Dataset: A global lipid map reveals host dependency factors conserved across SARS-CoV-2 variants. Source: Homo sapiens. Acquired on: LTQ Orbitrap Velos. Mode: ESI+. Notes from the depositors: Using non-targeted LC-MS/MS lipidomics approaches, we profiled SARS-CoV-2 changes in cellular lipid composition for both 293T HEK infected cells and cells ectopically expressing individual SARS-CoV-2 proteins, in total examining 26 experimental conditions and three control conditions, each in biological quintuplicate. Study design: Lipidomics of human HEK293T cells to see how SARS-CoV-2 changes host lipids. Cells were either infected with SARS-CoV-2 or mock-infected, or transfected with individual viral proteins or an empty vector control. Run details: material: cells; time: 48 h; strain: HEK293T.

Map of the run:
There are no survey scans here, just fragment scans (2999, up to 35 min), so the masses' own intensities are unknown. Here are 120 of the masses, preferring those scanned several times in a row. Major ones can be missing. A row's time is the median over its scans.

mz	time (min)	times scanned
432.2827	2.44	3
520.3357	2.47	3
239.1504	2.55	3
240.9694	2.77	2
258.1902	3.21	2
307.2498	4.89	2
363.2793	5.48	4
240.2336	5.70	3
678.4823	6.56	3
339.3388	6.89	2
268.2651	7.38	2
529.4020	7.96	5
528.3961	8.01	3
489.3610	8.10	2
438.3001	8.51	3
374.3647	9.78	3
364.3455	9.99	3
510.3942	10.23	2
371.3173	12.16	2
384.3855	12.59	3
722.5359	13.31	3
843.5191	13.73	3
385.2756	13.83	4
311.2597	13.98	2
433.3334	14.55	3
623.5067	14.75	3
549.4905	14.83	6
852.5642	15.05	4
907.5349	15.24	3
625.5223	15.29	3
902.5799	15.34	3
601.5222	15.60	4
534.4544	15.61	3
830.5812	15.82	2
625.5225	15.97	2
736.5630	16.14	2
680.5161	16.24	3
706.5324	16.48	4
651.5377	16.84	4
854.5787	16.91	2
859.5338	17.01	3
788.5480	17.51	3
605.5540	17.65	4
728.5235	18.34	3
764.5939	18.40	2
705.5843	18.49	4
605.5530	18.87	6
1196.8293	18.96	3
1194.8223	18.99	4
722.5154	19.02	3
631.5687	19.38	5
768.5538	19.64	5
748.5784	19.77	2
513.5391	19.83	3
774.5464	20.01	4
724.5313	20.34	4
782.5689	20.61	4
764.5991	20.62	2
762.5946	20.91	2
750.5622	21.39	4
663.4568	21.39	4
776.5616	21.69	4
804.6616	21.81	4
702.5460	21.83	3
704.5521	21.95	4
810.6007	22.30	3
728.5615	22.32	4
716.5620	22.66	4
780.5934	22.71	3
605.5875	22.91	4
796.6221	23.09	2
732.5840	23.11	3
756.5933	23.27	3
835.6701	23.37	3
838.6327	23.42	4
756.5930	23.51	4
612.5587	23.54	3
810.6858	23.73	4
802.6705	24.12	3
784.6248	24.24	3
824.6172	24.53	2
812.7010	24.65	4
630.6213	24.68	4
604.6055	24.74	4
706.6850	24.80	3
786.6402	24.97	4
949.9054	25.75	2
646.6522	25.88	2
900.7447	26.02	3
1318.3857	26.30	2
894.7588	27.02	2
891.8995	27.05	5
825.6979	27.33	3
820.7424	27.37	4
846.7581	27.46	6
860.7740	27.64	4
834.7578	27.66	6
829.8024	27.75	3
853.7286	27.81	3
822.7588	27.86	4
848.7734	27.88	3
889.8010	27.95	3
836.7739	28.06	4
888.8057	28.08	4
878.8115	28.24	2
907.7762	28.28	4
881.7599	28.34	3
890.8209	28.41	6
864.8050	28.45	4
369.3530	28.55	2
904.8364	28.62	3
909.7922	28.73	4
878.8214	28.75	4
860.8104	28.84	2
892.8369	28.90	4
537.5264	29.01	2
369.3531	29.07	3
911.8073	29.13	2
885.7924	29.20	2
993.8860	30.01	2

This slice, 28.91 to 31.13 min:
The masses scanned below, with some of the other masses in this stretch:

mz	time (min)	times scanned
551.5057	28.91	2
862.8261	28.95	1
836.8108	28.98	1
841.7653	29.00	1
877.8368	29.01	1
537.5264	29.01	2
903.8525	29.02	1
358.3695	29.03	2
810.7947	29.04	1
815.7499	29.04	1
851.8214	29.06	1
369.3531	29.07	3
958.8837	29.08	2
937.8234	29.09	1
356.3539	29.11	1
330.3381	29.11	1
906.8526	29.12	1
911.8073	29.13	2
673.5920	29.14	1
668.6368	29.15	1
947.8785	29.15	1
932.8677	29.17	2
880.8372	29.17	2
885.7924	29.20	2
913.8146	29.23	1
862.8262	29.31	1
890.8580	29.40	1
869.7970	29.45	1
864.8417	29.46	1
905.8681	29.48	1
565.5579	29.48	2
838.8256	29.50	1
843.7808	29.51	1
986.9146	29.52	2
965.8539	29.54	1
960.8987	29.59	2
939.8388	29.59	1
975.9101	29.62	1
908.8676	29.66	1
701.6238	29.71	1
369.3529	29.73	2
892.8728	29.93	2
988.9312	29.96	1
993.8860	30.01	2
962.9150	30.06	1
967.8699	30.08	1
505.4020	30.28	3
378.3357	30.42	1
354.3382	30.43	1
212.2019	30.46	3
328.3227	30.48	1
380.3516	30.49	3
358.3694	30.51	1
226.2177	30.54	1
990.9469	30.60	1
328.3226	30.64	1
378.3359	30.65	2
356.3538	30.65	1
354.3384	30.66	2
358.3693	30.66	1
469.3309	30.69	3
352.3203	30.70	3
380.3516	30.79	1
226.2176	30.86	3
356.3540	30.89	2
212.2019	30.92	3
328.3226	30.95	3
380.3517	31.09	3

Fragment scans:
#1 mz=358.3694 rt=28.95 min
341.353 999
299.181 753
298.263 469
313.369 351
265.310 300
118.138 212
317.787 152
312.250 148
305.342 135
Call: Ion formula probably C22H48NO2+.

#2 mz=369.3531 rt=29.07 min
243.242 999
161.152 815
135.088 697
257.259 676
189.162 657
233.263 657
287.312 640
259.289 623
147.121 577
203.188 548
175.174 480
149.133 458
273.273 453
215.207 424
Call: The ion is C27H45+. This scan alone may not settle the call. Much of the strong signal is not assigned to this ion.

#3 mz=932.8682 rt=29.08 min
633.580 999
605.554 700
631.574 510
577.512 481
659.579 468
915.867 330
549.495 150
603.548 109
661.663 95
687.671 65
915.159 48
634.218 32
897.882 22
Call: The ion is C59H114NO6+.

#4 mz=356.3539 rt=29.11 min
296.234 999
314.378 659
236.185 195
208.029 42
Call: The ion is C22H46NO2+. Much of the strong signal is not assigned to this ion.

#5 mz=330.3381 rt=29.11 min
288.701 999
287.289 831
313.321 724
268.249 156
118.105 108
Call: The ion is C20H44NO2+. Much of the strong signal is not assigned to this ion.

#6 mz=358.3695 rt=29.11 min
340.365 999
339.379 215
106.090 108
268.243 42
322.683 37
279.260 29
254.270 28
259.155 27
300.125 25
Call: Ion formula probably C22H48NO2+. Much of the strong signal is not assigned to this ion.

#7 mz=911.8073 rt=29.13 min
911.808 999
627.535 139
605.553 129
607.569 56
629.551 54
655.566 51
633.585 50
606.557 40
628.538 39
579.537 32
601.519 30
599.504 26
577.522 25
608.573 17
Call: C57H108NaO6+; most likely C57H108O6 as [M+Na]+. No structure assigned. Confidence 0.87.
Peak formulas, by exact mass: 599.504: C37H68NaO4+ | 601.519: C37H70NaO4+ | 627.535: C39H72NaO4+ | 629.551: C39H74NaO4+ | 655.566: C41H76NaO4+ | 911.808: C57H108NaO6+ (precursor)

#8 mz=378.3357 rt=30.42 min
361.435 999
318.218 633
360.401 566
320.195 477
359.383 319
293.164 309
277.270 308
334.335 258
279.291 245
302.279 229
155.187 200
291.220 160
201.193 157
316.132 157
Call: The ion is C22H45NNaO2+. Another ion of the same compound would help confirm this. Much of the strong signal is not assigned to this ion.

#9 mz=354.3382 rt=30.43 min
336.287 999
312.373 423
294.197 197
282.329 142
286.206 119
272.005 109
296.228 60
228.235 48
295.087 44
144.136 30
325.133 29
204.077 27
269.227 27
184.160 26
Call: Ion formula probably C22H44NO2+. Much of the strong signal is not assigned to this ion.

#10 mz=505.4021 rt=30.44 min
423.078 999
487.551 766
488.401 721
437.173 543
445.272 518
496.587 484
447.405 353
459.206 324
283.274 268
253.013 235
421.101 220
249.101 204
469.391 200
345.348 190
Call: Ion formula probably C30H53N2O4+. This scan alone may not settle the call. Much of the strong signal is not assigned to this ion.

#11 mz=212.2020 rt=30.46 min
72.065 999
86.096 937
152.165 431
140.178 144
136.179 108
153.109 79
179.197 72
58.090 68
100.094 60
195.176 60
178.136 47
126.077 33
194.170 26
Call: Ion formula probably C13H26NO+. This scan alone may not settle the call. Much of the strong signal is not assigned to this ion.

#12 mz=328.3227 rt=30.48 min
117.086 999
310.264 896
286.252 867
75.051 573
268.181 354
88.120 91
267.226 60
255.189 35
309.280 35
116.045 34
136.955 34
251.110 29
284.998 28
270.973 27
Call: Ion formula probably C20H42NO2+. Much of the strong signal is not assigned to this ion.

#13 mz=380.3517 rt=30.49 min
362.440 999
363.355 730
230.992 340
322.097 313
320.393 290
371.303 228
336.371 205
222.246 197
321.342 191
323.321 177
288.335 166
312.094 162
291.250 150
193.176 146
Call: Ion formula probably C22H47NNaO2+. Another ion of the same compound would help confirm this. Much of the strong signal is not assigned to this ion.

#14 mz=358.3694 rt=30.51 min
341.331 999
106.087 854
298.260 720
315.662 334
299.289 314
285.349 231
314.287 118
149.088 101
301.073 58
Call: The ion is C22H48NO2+.

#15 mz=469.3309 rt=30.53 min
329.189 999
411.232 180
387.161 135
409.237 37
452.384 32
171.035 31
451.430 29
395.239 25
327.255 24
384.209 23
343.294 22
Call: Ion formula probably C28H46NaO4+. This scan alone may not settle the call. Much of the strong signal is not assigned to this ion.

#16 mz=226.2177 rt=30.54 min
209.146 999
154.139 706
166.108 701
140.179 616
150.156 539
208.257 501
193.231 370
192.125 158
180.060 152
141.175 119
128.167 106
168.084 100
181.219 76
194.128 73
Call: Ion formula probably C14H28NO+. This scan alone may not settle the call. Much of the strong signal is not assigned to this ion.

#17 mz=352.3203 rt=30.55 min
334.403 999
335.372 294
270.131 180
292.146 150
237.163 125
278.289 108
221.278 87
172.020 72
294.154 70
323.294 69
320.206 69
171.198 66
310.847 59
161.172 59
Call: Ion formula probably C20H43NNaO2+. Another ion of the same compound would help confirm this. Much of the strong signal is not assigned to this ion.

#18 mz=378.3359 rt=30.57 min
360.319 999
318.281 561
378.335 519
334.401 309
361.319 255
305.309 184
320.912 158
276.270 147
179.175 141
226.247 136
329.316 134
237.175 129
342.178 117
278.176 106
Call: Ion formula probably C22H45NNaO2+. Another ion of the same compound would help confirm this. Much of the strong signal is not assigned to this ion.

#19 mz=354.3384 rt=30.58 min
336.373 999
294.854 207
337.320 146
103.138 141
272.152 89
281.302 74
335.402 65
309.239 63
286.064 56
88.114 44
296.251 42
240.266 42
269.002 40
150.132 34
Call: Ion formula probably C22H44NO2+. This scan alone may not settle the call. Much of the strong signal is not assigned to this ion.

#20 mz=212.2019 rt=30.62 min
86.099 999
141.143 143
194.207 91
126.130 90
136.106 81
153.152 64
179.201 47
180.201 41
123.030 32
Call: Ion formula probably C13H26NO+. Much of the strong signal is not assigned to this ion.

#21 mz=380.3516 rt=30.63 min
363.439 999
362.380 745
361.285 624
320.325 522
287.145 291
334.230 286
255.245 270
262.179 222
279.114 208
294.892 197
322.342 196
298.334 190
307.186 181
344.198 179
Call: Ion formula probably C22H47NNaO2+. Another ion of the same compound would help confirm this. Much of the strong signal is not assigned to this ion.

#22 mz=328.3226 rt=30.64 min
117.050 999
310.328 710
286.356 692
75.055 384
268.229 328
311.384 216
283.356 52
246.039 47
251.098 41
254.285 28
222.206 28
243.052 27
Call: Ion formula probably C20H42NO2+. Much of the strong signal is not assigned to this ion.

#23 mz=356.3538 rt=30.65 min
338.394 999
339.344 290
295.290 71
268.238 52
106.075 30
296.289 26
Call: Ion formula probably C22H46NO2+. Much of the strong signal is not assigned to this ion.

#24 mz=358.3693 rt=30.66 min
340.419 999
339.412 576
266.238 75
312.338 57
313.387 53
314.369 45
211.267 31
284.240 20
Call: Ion formula probably C22H48NO2+.

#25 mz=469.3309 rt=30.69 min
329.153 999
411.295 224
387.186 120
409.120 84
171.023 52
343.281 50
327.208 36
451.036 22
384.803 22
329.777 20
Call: Ion formula probably C28H46NaO4+. This scan alone may not settle the call. Much of the strong signal is not assigned to this ion.

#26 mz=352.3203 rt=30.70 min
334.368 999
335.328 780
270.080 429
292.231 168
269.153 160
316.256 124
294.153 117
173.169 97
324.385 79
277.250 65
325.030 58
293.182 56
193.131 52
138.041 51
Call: Ion formula probably C20H43NNaO2+. Another ion of the same compound would help confirm this. Much of the strong signal is not assigned to this ion.

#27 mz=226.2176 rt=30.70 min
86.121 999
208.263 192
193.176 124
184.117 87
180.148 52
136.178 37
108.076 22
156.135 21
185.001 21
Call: Ion formula probably C14H28NO+. This scan alone may not settle the call. Much of the strong signal is not assigned to this ion.

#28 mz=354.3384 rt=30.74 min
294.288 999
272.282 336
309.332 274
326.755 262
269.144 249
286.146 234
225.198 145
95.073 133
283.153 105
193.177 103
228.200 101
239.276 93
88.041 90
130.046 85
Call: Ion formula probably C22H44NO2+. This scan alone may not settle the call. Much of the strong signal is not assigned to this ion.

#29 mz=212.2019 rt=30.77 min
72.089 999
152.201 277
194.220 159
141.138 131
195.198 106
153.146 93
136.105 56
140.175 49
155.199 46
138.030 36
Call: Ion formula probably C13H26NO+. Much of the strong signal is not assigned to this ion.

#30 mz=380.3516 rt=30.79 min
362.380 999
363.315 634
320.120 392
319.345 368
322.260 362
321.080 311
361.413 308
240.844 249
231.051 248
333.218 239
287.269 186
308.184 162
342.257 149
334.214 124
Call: Ion formula probably C22H47NNaO2+. Another ion of the same compound would help confirm this. Much of the strong signal is not assigned to this ion.

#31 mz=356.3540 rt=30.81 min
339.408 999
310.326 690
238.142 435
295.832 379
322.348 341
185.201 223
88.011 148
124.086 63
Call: The ion is C22H46NO2+. Much of the strong signal is not assigned to this ion.

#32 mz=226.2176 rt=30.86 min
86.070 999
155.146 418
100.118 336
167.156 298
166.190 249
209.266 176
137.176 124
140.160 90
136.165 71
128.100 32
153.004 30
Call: Ion formula probably C14H28NO+. This scan alone may not settle the call. Much of the strong signal is not assigned to this ion.

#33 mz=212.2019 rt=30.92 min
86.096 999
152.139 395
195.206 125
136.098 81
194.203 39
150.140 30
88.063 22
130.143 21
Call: Ion formula probably C13H26NO+.

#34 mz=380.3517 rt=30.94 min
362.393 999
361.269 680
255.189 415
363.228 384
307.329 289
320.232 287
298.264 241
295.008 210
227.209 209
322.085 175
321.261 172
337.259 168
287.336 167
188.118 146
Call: Ion formula probably C22H47NNaO2+. Another ion of the same compound would help confirm this. Much of the strong signal is not assigned to this ion.

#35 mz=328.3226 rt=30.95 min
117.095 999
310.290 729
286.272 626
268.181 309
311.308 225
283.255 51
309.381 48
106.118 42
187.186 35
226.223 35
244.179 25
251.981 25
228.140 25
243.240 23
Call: Ion formula probably C20H42NO2+. This scan alone may not settle the call. Much of the strong signal is not assigned to this ion.

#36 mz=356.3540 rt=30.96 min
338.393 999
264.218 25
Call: The ion is C22H46NO2+. Much of the strong signal is not assigned to this ion.

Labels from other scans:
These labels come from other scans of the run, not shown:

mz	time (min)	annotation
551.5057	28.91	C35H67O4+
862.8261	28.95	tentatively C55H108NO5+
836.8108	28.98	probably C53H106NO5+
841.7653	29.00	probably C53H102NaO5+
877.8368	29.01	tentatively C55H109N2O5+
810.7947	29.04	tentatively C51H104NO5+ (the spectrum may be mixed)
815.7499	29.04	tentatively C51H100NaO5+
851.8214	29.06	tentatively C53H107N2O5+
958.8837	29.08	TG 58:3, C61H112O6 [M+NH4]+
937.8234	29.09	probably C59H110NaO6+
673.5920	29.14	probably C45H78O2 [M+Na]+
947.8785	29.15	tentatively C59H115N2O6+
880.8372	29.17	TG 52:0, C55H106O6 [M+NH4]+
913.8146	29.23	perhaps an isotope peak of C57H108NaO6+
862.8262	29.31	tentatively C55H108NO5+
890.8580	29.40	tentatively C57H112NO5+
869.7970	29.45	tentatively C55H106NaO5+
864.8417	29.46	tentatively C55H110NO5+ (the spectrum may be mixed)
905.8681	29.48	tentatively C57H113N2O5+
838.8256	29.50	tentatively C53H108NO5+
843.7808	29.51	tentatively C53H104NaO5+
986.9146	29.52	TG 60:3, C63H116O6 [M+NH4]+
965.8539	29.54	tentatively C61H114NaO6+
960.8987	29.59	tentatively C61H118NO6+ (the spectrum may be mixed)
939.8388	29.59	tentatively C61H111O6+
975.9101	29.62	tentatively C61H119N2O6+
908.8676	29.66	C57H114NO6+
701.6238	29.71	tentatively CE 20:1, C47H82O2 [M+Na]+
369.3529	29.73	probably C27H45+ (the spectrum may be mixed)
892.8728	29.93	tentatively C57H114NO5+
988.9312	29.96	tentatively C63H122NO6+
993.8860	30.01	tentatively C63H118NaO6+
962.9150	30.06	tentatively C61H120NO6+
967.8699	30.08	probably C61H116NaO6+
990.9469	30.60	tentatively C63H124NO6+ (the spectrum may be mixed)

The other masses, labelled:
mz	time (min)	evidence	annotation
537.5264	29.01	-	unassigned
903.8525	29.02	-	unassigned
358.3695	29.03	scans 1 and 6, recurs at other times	tentatively C22H48NO2+ (perhaps background, or a peak's tail)
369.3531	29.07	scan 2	probably C27H45+ (the spectrum may be mixed)
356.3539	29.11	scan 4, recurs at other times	probably C22H46NO2+ (the spectrum may be mixed) (perhaps background, or a peak's tail)
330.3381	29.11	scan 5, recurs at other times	probably C20H44NO2+ (the spectrum may be mixed) (perhaps background, or a peak's tail)
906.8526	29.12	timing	probably [M+NH4]+ of the molecule that gives 911.8073 (C57H108O6)
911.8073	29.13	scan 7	probably C57H108O6 [M+Na]+
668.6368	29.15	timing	probably [M+NH4]+ of the molecule that gives 673.5920 (C45H78O2)
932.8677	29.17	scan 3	probably C59H114NO6+
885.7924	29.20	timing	probably [M+Na]+ of the molecule that gives 880.8372 (TG 52:0)
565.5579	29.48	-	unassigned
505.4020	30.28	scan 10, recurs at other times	tentatively C30H53N2O4+ (the spectrum may be mixed) (perhaps background, or a peak's tail)
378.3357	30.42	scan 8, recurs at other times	probably C22H45NNaO2+ (the spectrum may be mixed) (perhaps background, or a peak's tail)
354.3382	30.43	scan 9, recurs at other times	tentatively C22H44NO2+ (the spectrum may be mixed) (perhaps background, or a peak's tail)
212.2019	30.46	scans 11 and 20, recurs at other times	tentatively C13H26NO+ (the spectrum may be mixed) (perhaps background, or a peak's tail)
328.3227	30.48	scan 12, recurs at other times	tentatively C20H42NO2+ (the spectrum may be mixed) (perhaps background, or a peak's tail)
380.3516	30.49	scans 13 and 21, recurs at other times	tentatively C22H47NNaO2+ (the spectrum may be mixed) (perhaps background, or a peak's tail)
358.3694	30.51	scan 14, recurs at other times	probably C22H48NO2+ (perhaps background, or a peak's tail)
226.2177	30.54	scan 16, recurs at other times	tentatively C14H28NO+ (the spectrum may be mixed) (perhaps background, or a peak's tail)
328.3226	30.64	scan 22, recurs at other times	tentatively C20H42NO2+ (the spectrum may be mixed) (perhaps background, or a peak's tail)
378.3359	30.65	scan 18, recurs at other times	tentatively C22H45NNaO2+ (the spectrum may be mixed) (perhaps background, or a peak's tail)
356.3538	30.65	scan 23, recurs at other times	tentatively C22H46NO2+ (the spectrum may be mixed) (perhaps background, or a peak's tail)
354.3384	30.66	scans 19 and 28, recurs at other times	tentatively C22H44NO2+ (the spectrum may be mixed) (perhaps background, or a peak's tail)
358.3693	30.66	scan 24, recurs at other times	tentatively C22H48NO2+ (perhaps background, or a peak's tail)
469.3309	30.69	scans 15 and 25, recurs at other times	tentatively C28H46NaO4+ (the spectrum may be mixed) (perhaps background, or a peak's tail)
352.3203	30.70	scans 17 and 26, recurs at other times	tentatively C20H43NNaO2+ (the spectrum may be mixed) (perhaps background, or a peak's tail)
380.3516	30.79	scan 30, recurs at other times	tentatively C22H47NNaO2+ (the spectrum may be mixed) (perhaps background, or a peak's tail)
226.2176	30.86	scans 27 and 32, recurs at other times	tentatively C14H28NO+ (the spectrum may be mixed) (perhaps background, or a peak's tail)
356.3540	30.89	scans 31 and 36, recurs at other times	probably C22H46NO2+ (the spectrum may be mixed) (perhaps background, or a peak's tail)
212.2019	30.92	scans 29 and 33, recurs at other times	tentatively C13H26NO+ (the spectrum may be mixed) (perhaps background, or a peak's tail)
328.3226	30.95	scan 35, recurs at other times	tentatively C20H42NO2+ (the spectrum may be mixed) (perhaps background, or a peak's tail)
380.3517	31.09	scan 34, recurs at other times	tentatively C22H47NNaO2+ (the spectrum may be mixed) (perhaps background, or a peak's tail)

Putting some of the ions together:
- At 29.13 min, 2 masses probably come from one molecule, C57H108O6: 911.8073 [M+Na]+ and 906.8526 [M+NH4]+.
- At 29.14 min, 2 masses probably come from one molecule, C45H78O2: 673.5920 [M+Na]+ and 668.6368 [M+NH4]+.
- At 29.17 min, 2 masses probably come from one molecule, TG 52:0 (C55H106O6): 880.8372 [M+NH4]+ and 885.7924 [M+Na]+.